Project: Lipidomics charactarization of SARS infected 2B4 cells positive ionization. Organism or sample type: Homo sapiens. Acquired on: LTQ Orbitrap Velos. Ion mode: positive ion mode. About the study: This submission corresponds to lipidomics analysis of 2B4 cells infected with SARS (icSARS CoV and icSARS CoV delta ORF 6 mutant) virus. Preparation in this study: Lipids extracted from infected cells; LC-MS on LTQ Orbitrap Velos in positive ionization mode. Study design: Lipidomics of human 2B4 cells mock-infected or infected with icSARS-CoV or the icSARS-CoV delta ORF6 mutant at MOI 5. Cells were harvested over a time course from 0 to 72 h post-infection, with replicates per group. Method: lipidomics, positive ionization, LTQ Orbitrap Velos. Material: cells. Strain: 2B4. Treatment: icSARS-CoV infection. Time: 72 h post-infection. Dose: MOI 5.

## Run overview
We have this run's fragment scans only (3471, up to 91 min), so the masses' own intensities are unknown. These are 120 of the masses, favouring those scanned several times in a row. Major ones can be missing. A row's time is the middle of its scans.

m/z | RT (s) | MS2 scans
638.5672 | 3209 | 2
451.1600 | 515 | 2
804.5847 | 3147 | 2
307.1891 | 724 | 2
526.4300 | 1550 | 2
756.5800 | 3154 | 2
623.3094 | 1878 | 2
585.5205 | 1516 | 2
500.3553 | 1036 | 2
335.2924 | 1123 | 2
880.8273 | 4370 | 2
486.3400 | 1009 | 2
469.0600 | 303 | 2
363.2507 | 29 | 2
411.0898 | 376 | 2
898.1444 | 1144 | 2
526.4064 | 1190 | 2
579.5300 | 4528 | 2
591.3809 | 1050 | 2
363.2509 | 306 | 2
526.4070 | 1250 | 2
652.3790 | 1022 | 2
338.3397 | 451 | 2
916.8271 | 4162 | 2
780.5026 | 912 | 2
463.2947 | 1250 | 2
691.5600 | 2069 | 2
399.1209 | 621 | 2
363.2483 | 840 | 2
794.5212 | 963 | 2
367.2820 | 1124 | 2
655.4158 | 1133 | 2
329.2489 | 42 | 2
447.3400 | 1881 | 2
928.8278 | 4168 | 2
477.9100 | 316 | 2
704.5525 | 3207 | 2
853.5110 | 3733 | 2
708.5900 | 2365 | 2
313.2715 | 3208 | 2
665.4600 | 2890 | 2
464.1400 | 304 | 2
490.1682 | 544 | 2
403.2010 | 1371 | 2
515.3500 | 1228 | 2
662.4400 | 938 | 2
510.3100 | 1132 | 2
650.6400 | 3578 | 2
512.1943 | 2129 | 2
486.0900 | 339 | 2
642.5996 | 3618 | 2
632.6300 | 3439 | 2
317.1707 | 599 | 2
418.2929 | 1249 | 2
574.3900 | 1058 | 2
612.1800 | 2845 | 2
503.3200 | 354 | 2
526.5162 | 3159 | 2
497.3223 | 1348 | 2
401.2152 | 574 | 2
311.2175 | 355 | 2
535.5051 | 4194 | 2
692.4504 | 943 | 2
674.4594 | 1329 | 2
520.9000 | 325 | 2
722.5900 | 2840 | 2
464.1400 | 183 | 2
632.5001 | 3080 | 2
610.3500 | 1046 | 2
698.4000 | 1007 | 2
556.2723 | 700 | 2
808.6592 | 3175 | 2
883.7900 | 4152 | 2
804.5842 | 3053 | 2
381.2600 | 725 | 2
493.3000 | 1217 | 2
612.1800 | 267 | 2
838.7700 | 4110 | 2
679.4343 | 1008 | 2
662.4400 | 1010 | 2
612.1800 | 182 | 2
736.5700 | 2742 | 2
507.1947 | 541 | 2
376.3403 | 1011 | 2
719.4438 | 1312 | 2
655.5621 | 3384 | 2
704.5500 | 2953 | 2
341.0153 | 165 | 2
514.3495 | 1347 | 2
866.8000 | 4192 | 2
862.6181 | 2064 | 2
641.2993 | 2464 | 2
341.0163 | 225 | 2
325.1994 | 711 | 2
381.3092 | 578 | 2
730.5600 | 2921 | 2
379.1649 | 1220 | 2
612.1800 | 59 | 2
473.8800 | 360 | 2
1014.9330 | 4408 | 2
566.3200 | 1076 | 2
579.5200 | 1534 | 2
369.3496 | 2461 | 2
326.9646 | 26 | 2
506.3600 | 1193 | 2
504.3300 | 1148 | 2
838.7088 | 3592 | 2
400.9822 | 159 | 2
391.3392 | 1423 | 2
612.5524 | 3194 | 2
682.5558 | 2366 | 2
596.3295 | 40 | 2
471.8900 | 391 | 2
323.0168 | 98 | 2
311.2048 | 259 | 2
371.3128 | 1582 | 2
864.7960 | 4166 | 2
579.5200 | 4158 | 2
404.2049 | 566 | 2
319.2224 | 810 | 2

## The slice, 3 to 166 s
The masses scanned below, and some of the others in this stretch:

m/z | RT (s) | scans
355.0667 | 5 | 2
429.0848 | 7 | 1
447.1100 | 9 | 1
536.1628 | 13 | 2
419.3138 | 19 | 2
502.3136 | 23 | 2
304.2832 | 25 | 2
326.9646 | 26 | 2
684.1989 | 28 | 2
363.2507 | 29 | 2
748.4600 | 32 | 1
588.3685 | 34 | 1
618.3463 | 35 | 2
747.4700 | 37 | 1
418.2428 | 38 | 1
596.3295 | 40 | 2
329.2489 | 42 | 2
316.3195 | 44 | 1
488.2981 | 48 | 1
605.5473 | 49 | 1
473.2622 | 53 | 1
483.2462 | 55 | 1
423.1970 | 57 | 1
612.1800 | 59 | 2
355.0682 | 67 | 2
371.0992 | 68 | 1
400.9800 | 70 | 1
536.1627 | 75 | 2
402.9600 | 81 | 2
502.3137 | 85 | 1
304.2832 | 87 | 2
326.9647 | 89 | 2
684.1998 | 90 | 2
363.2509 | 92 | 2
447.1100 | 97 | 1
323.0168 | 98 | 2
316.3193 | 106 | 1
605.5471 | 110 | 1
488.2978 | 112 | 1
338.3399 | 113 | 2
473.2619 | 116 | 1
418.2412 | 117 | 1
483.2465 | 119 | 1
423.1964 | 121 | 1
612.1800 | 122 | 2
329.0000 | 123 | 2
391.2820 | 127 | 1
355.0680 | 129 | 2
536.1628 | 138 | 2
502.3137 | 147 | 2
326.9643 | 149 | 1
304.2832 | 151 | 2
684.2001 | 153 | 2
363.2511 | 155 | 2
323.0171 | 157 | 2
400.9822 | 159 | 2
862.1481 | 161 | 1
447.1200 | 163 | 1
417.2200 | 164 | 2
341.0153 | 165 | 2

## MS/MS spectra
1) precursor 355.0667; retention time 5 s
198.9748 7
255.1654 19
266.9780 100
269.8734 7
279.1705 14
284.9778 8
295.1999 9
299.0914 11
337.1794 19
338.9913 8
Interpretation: Reads as siloxane background ion. This scan alone may not settle the call. Confidence 0.89.

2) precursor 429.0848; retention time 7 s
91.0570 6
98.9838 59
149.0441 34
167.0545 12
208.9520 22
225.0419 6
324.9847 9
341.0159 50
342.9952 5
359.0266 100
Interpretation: Reads as siloxane background ion. Confidence 0.95.

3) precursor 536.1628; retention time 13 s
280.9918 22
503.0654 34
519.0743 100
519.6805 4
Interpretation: Reads as siloxane background ion. This scan alone may not settle the call. Confidence 0.93.

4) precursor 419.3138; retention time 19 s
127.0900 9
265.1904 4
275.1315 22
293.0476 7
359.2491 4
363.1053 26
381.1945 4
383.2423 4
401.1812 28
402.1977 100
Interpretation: Ion formula probably C26H43O4+. This scan alone may not settle the call. Much of the strong signal is not assigned to this ion.

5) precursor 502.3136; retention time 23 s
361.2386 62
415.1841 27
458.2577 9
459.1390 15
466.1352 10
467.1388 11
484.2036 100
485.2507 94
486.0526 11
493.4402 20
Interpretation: Ion formula probably C29H44NO6+. This scan alone may not settle the call. Much of the strong signal is not assigned to this ion.

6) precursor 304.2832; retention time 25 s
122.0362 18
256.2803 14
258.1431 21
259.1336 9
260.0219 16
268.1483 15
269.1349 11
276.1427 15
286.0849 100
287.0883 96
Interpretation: The ion is C17H38NO3+. This scan alone may not settle the call. Much of the strong signal is not assigned to this ion.

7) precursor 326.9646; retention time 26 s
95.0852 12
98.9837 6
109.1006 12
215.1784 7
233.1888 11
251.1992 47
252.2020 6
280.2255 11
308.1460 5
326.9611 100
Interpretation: Fragments with one fitting formula: 109.1006 C8H13+, 95.0852 C7H11+.

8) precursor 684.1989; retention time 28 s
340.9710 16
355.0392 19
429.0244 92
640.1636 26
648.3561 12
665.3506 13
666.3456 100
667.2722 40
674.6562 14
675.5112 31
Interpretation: Reads as siloxane background ion. This scan alone may not settle the call. Confidence 0.93.

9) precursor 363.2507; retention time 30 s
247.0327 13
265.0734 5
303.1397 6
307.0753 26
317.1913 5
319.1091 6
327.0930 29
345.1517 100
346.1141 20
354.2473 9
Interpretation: Ion formula probably C22H35O4+. Much of the strong signal is not assigned to this ion.

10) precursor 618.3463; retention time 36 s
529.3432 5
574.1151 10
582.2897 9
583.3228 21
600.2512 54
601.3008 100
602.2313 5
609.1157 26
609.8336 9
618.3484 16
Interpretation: The ion is C30H52NO12+. This scan alone may not settle the call. Much of the strong signal is not assigned to this ion.

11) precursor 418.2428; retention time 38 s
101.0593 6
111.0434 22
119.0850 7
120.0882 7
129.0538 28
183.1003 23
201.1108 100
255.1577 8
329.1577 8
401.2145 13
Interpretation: The ion is C20H36NO8+. Confidence 1.00.
Peaks:
401.2145: C20H33O8+ (NH3 lost)
329.1577: C16H25O7+ (C4H11NO lost)
255.1577: C14H23O4+ (C6H13NO4 lost)
201.1108: C10H17O4+
183.1003: C10H15O3+
129.0538: C6H9O3+
119.0850: C9H11+
111.0434: C6H7O2+
101.0593: C5H9O2+

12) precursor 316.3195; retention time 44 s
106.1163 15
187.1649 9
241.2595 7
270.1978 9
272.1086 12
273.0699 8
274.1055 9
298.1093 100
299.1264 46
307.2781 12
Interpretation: Ion formula probably C19H42NO2+. Much of the strong signal is not assigned to this ion.

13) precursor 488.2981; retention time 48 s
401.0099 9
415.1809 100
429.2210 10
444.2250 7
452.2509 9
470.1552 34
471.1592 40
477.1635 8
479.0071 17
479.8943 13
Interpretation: Ion formula probably C28H42NO6+. This scan alone may not settle the call. Much of the strong signal is not assigned to this ion.

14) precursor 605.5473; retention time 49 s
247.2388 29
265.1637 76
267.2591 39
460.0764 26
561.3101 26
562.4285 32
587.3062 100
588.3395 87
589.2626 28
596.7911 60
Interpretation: The ion is C39H73O4+. This scan alone may not settle the call. Much of the strong signal is not assigned to this ion.

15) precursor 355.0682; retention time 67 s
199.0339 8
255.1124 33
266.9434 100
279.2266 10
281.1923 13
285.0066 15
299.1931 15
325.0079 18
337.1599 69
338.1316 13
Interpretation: Reads as siloxane background ion. This scan alone may not settle the call. Confidence 0.93.

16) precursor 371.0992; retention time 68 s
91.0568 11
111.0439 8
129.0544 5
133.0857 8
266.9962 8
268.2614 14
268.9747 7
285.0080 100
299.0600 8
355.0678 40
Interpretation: Fragments with one fitting formula: 133.0857 C6H13O3+, 111.0439 C6H7O2+.

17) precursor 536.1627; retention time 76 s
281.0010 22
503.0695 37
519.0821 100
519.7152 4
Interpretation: Reads as siloxane background ion. This scan alone may not settle the call. Confidence 0.93.

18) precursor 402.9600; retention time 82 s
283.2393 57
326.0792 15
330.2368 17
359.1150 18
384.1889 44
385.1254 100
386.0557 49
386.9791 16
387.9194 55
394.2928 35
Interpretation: Reads as inorganic or metal-containing ion. This scan alone may not settle the call. Confidence 0.61.

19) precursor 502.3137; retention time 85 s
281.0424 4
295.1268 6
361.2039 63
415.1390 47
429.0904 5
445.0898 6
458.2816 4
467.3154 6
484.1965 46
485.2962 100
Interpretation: Ion formula probably C29H44NO6+. This scan alone may not settle the call. Much of the strong signal is not assigned to this ion.

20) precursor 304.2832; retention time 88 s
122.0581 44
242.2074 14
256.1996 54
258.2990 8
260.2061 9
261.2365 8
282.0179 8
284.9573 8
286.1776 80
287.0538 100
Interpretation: The ion is C17H38NO3+. This scan alone may not settle the call. Much of the strong signal is not assigned to this ion.

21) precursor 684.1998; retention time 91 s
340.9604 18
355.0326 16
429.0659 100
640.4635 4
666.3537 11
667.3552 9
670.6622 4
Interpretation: Reads as siloxane background ion. This scan alone may not settle the call. Confidence 0.93.

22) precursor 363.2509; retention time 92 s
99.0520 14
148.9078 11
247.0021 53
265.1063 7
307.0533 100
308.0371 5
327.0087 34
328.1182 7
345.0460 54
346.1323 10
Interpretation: Ion formula probably C22H35O4+. This scan alone may not settle the call. Much of the strong signal is not assigned to this ion.

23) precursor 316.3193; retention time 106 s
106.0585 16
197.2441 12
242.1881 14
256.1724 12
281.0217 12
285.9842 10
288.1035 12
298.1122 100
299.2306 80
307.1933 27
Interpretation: Ion formula probably C19H42NO2+. Much of the strong signal is not assigned to this ion.

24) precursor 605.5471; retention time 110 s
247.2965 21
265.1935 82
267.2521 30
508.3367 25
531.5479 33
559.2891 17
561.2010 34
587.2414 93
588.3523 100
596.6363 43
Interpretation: The ion is C39H73O4+. This scan alone may not settle the call.

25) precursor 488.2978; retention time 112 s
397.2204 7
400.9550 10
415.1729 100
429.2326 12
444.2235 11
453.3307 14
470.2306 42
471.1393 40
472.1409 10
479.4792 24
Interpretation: Ion formula probably C28H42NO6+. This scan alone may not settle the call. Much of the strong signal is not assigned to this ion.

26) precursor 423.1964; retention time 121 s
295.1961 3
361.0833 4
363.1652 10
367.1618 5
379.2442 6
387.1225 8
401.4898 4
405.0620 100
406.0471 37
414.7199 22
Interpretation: Ion formula probably C20H32NaO8+. Another ion of the same compound would help confirm this. Much of the strong signal is not assigned to this ion.

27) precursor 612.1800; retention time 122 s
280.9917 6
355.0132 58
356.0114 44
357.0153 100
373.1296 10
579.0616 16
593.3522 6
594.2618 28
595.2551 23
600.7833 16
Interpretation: Reads as siloxane background ion. This scan alone may not settle the call. Confidence 0.93.

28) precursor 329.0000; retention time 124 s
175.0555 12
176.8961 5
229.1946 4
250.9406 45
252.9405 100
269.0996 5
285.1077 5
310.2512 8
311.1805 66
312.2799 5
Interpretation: Reads as inorganic or metal-containing ion. This scan alone may not settle the call. Confidence 0.77.

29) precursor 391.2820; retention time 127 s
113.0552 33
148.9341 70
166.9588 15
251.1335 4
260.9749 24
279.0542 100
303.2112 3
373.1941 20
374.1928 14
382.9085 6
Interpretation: Ion formula probably C24H39O4+. This scan alone may not settle the call. Much of the strong signal is not assigned to this ion.

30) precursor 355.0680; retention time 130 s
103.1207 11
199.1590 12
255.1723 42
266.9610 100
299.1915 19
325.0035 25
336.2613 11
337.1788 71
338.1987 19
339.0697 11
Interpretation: Reads as siloxane background ion. This scan alone may not settle the call. Confidence 0.93.

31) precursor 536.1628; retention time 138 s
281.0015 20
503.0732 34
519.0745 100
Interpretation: Reads as siloxane background ion. This scan alone may not settle the call. Confidence 0.93.

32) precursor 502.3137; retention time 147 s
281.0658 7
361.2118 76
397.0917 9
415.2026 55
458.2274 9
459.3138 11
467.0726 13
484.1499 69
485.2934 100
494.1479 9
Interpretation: Ion formula probably C29H44NO6+. This scan alone may not settle the call.

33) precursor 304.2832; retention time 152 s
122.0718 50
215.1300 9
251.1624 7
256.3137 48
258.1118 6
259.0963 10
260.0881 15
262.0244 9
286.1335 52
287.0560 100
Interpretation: The ion is C17H38NO3+. This scan alone may not settle the call. Much of the strong signal is not assigned to this ion.

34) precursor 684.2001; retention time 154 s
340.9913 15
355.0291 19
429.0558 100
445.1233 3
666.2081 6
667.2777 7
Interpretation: Reads as siloxane background ion. This scan alone may not settle the call. Confidence 0.93.

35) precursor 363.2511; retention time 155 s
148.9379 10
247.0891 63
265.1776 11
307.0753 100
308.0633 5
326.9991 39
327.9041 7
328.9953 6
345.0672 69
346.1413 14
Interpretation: Ion formula probably C22H35O4+. This scan alone may not settle the call. Much of the strong signal is not assigned to this ion.

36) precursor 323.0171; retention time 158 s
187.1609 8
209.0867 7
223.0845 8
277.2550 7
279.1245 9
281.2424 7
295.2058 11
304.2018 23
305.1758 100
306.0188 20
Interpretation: Ion formula probably C9H13N2O7P2+. This scan alone may not settle the call. Much of the strong signal is not assigned to this ion.

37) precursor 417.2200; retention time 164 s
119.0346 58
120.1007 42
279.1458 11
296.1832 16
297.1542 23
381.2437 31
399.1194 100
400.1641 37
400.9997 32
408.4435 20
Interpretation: Precursor loses HCl to 381.2437. Fragments with one fitting formula: 120.1007 C5H14NO2+, 119.0346 C5H3N4+.

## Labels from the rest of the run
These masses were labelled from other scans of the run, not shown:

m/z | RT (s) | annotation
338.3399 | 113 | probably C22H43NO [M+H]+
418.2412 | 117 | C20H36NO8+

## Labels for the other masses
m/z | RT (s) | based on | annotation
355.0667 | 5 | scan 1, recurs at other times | probably a siloxane background ion (perhaps background, or a peak's tail)
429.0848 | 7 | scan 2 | probably a siloxane background ion
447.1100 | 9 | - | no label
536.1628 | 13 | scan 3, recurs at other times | probably a siloxane background ion (perhaps background, or a peak's tail)
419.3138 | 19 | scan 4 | tentatively C26H43O4+ (the spectrum may be mixed)
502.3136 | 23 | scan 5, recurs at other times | tentatively C29H44NO6+ (the spectrum may be mixed) (perhaps background, or a peak's tail)
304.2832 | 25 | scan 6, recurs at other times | probably C17H38NO3+ (the spectrum may be mixed) (perhaps background, or a peak's tail)
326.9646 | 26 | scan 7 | no label
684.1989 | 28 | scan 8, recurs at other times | probably a siloxane background ion (perhaps background, or a peak's tail)
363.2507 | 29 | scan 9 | tentatively C22H35O4+ (the spectrum may be mixed)
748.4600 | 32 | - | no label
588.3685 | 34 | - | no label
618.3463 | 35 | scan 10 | probably C30H52NO12+ (the spectrum may be mixed)
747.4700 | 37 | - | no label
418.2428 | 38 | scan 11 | C20H36NO8+
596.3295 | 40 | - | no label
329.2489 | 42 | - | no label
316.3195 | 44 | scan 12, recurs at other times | tentatively C19H42NO2+ (the spectrum may be mixed) (perhaps background, or a peak's tail)
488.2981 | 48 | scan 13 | tentatively C28H42NO6+ (the spectrum may be mixed)
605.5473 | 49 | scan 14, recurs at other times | probably C39H73O4+ (the spectrum may be mixed) (perhaps background, or a peak's tail)
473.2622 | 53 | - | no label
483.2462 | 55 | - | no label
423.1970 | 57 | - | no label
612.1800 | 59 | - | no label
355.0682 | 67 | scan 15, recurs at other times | probably a siloxane background ion (perhaps background, or a peak's tail)
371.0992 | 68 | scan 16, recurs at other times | no label (perhaps background, or a peak's tail)
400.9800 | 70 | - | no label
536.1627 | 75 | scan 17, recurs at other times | probably a siloxane background ion (perhaps background, or a peak's tail)
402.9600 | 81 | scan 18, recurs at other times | probably an inorganic or metal-containing ion (perhaps background, or a peak's tail)
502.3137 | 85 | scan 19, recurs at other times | tentatively C29H44NO6+ (the spectrum may be mixed) (perhaps background, or a peak's tail)
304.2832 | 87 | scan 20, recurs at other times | probably C17H38NO3+ (the spectrum may be mixed) (perhaps background, or a peak's tail)
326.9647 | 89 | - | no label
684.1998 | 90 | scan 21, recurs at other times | probably a siloxane background ion (perhaps background, or a peak's tail)
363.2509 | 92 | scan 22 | tentatively C22H35O4+ (the spectrum may be mixed)
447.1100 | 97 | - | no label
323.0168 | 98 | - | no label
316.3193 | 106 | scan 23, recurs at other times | tentatively C19H42NO2+ (the spectrum may be mixed) (perhaps background, or a peak's tail)
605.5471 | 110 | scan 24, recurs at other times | probably C39H73O4+ (perhaps background, or a peak's tail)
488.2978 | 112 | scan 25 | tentatively C28H42NO6+ (the spectrum may be mixed)
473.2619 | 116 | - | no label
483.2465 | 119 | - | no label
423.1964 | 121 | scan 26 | tentatively C20H32NaO8+ (the spectrum may be mixed)
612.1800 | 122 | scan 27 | probably a siloxane background ion
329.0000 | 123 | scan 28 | probably an inorganic or metal-containing ion
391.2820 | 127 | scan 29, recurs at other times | tentatively C24H39O4+ (the spectrum may be mixed) (perhaps background, or a peak's tail)
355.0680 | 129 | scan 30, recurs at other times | probably a siloxane background ion (perhaps background, or a peak's tail)
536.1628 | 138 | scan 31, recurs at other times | probably a siloxane background ion (perhaps background, or a peak's tail)
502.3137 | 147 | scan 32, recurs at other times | tentatively C29H44NO6+ (perhaps background, or a peak's tail)
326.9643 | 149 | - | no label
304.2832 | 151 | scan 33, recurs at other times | probably C17H38NO3+ (the spectrum may be mixed) (perhaps background, or a peak's tail)
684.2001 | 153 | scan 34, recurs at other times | probably a siloxane background ion (perhaps background, or a peak's tail)
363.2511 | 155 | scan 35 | tentatively C22H35O4+ (the spectrum may be mixed)
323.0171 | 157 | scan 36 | tentatively C9H13N2O7P2+ (the spectrum may be mixed)
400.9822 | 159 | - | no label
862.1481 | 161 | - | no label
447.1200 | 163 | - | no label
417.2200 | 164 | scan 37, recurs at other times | no label (perhaps background, or a peak's tail)
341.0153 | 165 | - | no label